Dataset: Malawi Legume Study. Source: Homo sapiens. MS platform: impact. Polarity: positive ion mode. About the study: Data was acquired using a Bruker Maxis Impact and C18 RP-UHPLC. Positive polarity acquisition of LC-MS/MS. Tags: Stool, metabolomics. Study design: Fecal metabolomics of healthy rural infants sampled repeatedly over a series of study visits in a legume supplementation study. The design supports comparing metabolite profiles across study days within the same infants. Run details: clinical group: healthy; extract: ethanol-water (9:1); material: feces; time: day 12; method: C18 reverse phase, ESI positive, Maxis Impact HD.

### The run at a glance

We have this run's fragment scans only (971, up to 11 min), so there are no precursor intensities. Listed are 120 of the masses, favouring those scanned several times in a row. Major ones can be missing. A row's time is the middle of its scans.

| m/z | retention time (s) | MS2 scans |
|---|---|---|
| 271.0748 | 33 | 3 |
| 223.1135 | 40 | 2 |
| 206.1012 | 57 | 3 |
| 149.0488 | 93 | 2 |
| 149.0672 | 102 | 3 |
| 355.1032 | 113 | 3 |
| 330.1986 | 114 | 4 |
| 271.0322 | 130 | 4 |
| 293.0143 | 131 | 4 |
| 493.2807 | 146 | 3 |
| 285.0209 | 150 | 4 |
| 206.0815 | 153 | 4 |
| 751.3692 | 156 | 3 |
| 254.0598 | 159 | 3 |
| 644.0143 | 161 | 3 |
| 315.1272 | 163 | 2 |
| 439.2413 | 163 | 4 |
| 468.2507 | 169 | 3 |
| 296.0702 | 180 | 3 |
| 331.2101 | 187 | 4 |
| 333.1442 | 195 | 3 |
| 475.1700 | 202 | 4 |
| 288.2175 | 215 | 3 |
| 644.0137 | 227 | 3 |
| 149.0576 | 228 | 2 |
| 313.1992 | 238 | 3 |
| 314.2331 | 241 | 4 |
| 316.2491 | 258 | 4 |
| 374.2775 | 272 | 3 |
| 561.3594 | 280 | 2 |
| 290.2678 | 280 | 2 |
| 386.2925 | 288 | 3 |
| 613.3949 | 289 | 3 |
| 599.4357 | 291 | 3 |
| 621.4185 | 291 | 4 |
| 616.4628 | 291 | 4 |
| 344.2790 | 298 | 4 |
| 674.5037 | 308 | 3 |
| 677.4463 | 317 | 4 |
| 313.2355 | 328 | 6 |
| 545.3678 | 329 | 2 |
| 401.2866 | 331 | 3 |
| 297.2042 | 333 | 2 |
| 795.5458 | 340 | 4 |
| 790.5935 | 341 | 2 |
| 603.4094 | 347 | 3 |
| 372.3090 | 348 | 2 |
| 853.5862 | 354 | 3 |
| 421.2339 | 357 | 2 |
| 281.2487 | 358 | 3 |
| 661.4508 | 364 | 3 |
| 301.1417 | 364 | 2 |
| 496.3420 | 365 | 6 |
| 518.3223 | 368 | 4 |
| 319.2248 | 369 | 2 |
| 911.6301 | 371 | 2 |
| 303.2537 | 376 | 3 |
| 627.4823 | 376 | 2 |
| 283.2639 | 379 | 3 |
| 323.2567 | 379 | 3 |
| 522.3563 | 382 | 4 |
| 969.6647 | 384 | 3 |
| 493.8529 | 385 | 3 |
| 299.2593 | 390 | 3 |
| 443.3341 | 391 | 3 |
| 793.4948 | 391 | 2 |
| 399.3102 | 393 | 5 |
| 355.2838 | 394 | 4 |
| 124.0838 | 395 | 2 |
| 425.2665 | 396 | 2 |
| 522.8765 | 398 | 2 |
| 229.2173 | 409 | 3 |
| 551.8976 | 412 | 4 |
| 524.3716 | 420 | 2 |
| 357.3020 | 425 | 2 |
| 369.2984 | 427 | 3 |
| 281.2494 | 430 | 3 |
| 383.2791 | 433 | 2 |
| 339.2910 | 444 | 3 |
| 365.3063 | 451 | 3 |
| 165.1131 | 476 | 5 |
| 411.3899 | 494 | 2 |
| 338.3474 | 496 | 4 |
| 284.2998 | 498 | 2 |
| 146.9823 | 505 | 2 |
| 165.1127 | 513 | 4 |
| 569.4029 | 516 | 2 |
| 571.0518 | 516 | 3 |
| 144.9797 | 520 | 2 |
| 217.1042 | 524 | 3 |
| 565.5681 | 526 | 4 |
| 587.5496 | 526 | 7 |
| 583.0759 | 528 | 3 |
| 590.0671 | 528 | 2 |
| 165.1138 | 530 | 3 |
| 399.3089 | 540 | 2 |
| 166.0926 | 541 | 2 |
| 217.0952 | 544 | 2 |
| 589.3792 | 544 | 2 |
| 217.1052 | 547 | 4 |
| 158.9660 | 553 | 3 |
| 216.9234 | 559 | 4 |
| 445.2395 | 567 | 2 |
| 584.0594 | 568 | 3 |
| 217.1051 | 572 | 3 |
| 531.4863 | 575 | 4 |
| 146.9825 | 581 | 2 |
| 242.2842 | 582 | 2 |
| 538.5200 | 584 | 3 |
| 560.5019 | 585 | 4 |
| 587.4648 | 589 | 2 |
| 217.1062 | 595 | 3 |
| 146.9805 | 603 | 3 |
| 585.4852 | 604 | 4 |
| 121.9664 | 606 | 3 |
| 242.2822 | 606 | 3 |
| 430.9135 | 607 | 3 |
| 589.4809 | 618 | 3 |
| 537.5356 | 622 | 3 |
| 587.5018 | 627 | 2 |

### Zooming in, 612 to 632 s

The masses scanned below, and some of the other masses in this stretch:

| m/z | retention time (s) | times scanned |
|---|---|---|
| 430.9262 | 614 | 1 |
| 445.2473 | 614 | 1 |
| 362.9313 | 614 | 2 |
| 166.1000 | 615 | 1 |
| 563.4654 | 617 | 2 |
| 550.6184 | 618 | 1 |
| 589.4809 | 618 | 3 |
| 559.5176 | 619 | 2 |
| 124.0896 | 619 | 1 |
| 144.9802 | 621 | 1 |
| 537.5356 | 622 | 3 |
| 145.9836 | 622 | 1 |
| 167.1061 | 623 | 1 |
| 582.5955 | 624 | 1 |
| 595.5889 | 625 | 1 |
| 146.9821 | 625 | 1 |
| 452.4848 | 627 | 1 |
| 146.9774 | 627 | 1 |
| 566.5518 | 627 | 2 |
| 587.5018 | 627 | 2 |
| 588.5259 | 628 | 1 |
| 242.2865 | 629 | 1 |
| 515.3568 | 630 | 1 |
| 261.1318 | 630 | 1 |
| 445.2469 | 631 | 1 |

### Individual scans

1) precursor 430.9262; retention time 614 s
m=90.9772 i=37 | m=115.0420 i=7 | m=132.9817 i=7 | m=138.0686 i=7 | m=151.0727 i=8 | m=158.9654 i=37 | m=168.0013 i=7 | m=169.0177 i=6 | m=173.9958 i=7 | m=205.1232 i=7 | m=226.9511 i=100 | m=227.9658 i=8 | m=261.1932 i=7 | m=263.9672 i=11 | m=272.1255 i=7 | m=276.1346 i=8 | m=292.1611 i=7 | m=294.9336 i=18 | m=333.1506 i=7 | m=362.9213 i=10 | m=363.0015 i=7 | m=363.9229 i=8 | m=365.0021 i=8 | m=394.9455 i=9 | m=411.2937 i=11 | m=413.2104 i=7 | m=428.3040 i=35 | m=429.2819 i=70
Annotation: Reads as inorganic or metal-containing ion. This scan alone may not settle the call.

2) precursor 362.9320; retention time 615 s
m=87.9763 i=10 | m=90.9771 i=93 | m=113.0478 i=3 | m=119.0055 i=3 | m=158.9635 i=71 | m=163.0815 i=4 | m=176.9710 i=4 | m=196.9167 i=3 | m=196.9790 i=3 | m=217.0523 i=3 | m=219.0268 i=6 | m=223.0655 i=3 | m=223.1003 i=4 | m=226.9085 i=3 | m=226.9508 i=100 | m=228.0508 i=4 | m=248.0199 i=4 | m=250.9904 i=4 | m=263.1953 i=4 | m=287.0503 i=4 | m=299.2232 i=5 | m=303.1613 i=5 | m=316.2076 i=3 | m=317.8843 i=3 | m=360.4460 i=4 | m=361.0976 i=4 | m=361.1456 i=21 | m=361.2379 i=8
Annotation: Reads as inorganic or metal-containing ion.

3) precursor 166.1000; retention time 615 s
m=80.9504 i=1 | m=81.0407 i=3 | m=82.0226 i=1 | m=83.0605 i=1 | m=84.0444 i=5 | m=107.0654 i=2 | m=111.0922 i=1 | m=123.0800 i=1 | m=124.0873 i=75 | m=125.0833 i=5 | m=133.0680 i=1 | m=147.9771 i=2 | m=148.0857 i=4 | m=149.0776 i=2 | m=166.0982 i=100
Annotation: Ion C8H12N3O+, likely [M+H]+ of C8H11N3O; structure open.
Structure candidates for C8H11N3O [M+H]+, most likely first: N-(2,4-diaminophenyl)acetamide, CC(=O)Nc1ccc(N)cc1N (6%); CC(=O)Nc1ccc(C)c(N)n1 (in silico) (5%); CC(=O)Nc1nc(N)ccc1C (in silico) (4%); CC(=O)Nc1cc(C)cc(N)n1 (in silico) (4%); something else (81%)
Annotated peaks: 84.0444 C4H6NO+ loss of C4H6N2; 124.0873 C6H10N3+ loss of C2H2O; 148.0857 C8H10N3+ loss of H2O; 166.0982 C8H12N3O+ precursor

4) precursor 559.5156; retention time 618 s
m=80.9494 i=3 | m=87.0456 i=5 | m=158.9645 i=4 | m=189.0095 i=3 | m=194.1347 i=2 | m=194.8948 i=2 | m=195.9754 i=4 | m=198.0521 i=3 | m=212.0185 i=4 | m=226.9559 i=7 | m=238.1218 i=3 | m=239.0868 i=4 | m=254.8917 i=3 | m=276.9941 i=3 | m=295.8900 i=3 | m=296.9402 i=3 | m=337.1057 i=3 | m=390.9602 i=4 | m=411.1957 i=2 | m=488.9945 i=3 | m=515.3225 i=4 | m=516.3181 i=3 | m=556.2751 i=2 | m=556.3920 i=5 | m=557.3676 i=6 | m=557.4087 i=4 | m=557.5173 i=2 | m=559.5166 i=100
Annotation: Best ion formula, uncertain: C34H68N2NaO2+. Another ion of the same compound would help confirm this.

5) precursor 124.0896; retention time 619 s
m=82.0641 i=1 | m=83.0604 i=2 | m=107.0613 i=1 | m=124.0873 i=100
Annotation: Best ion formula, uncertain: C6H10N3+.
Annotated peaks: 82.0641 C5H8N+ loss of CH2N2; 83.0604 C4H7N2+ loss of C2H3N; 107.0613 C6H7N2+ loss of NH3; 124.0873 C6H10N3+ precursor

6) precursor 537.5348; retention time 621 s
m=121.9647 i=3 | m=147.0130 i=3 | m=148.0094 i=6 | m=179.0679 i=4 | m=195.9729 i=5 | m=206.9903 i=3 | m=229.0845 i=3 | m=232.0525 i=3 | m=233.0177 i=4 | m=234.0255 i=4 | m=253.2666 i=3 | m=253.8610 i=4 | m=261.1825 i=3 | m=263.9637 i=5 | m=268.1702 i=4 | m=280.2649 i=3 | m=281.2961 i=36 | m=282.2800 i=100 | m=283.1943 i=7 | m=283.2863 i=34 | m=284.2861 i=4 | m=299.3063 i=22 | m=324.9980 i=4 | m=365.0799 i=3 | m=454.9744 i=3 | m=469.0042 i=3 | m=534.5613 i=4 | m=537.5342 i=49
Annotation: [M+H]+ of C34H68N2O2; a weak lead is N-[2-(hexadecanoylamino)ethyl]hexadecanamide, CCCCCCCCCCCCCCCC(=O)NCCNC(=O)CCCCCCCCCCCCCCC or something close to it. Class: Fatty Acyls.
Annotated peaks: 281.2961 C18H37N2+; 282.2800 C18H36NO+; 299.3063 C18H39N2O+; 537.5342 C34H69N2O2+ precursor

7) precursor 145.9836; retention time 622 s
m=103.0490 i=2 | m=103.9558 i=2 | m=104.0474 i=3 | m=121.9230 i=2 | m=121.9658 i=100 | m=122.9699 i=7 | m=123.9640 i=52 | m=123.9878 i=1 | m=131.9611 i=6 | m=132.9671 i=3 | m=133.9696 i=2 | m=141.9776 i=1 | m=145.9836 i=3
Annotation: Reads as inorganic or metal-containing ion.

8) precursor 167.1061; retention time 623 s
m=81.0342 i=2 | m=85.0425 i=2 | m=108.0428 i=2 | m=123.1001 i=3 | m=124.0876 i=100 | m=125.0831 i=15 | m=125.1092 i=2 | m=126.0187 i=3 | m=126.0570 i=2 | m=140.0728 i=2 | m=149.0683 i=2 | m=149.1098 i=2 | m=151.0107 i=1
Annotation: Best ion formula, uncertain: C10H15O2+. This scan alone may not settle the call.
Structure candidates for C10H14O2 [M+H]+, most likely first: 2-methoxy-4-propylphenol, CCCc1ccc(O)c(OC)c1 (12%); 1-(2-methoxy-1-methylcyclohexa-2,5-dien-1-yl)ethanone, COC1=CCC=CC1(C)C(C)=O (3%); something else (85%)

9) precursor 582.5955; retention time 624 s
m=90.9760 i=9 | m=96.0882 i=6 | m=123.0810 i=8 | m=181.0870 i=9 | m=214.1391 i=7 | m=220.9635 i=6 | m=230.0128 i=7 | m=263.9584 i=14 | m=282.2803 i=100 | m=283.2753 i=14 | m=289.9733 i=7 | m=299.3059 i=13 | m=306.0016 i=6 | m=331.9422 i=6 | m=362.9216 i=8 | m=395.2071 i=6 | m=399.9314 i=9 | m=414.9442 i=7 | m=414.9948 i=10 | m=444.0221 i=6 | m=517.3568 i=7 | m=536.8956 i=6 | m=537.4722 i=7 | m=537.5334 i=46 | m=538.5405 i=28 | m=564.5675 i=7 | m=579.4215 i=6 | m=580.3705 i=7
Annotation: [M+NH4]+ of C36H72N2O2; a weak lead is N-[2-(hexadecanoylamino)ethyl]octadecanamide, CCCCCCCCCCCCCCCCCC(=O)NCCNC(=O)CCCCCCCCCCCCCCC or something close to it. This scan alone may not settle the call.
Annotated peaks: 123.0810 C8H11O+; 282.2803 C18H36NO+; 283.2753 C17H35N2O+; 299.3059 C18H39N2O+; 537.5334 C34H69N2O2+ loss of C2H7N

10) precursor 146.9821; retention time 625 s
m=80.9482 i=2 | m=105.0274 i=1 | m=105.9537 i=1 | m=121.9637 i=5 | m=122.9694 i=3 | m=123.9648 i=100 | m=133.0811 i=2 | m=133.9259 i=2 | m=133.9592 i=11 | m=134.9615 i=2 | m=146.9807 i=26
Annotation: Reads as inorganic or metal-containing ion.

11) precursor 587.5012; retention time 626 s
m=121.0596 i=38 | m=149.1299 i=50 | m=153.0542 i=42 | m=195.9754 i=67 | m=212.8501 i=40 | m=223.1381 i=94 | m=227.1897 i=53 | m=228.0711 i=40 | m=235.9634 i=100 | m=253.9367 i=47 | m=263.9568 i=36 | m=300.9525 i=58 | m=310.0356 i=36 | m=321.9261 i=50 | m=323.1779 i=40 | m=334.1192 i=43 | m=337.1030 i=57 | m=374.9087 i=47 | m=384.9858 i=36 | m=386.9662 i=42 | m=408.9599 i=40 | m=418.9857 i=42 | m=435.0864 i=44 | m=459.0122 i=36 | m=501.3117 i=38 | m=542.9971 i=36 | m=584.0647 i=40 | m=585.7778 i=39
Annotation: Best ion formula, uncertain: C36H68NaO4+. Another ion of the same compound would help confirm this.

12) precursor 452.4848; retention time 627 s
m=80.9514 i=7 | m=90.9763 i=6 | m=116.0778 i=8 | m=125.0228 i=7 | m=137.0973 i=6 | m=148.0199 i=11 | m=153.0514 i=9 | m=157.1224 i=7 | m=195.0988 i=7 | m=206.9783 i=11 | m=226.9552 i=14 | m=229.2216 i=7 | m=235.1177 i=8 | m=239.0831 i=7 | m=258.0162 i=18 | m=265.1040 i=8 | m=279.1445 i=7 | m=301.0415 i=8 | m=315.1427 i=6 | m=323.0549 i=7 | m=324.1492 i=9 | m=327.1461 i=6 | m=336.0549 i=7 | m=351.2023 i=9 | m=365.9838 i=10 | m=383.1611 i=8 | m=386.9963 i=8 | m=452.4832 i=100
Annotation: Best ion formula, uncertain: C30H62NO+. This scan alone may not settle the call.

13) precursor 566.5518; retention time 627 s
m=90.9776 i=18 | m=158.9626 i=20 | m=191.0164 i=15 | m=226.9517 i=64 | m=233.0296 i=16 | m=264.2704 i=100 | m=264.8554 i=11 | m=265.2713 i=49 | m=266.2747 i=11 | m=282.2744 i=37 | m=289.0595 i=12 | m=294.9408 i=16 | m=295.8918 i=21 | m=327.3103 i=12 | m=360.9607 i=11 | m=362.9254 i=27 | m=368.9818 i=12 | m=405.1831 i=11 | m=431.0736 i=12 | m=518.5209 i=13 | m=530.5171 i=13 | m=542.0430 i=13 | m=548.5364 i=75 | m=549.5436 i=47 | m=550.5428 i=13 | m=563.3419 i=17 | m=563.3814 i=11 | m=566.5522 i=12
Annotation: The ion is C36H72NO3+. This scan alone may not settle the call. Some main peaks are unassigned, so the spectrum may be mixed.

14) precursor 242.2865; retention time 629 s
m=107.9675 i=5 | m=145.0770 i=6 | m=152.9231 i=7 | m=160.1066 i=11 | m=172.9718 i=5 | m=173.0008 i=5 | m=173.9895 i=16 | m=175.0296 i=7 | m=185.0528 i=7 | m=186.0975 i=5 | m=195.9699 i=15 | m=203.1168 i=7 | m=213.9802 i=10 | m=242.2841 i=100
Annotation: Best ion formula, uncertain: C16H36N+. This scan alone may not settle the call.

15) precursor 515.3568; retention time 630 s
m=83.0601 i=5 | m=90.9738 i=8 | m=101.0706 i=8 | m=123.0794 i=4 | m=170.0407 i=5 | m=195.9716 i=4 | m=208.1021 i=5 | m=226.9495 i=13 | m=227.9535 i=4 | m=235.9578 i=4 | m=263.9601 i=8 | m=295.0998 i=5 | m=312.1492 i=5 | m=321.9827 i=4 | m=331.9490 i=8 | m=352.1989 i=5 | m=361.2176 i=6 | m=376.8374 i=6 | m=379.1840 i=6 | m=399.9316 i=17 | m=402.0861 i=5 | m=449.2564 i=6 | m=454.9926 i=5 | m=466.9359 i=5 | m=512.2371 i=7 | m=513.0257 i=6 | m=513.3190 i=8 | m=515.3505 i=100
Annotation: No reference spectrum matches. No confident formula. Small ions: 101.0706 C4H9N2O+, 83.0601 C4H7N2+.

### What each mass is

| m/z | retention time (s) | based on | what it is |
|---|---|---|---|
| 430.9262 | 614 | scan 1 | probably an inorganic or metal-containing ion |
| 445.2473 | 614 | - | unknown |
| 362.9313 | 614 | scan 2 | probably an inorganic or metal-containing ion |
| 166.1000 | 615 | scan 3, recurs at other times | probably C8H11N3O [M+H]+ (perhaps background, or a peak's tail) |
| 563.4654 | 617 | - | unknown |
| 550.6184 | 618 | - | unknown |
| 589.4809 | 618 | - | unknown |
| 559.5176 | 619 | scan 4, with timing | probably [M+Na]+ of the molecule that gives 537.5356 (tentatively N-[2-(hexadecanoylamino)ethyl]hexadecanamide or an isomer), usually a lab contaminant |
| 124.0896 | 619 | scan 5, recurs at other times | tentatively C6H10N3+ (perhaps background, or a peak's tail) |
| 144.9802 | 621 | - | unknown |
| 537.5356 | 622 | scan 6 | tentatively N-[2-(hexadecanoylamino)ethyl]hexadecanamide or an isomer, C34H68N2O2 [M+H]+, usually a lab contaminant |
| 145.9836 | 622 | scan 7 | probably an inorganic or metal-containing ion |
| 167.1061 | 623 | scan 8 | tentatively C10H15O2+ |
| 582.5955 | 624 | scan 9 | tentatively N-[2-(hexadecanoylamino)ethyl]octadecanamide or an isomer, C36H72N2O2 [M+NH4]+, usually a lab contaminant |
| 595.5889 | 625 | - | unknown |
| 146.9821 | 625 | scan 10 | probably an inorganic or metal-containing ion |
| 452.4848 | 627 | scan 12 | tentatively C30H62NO+ |
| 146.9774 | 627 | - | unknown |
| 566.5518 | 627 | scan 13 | probably C36H72NO3+ (the spectrum may be mixed) |
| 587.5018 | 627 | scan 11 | tentatively C36H68NaO4+ |
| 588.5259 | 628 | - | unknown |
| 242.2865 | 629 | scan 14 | tentatively C16H36N+ |
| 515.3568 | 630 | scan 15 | unknown |
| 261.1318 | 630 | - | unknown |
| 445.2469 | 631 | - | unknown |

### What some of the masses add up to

- At 622 s, 2 masses probably come from one molecule, tentatively N-[2-(hexadecanoylamino)ethyl]hexadecanamide or an isomer (C34H68N2O2), usually a lab contaminant: 537.5356 [M+H]+ and 559.5176 [M+Na]+.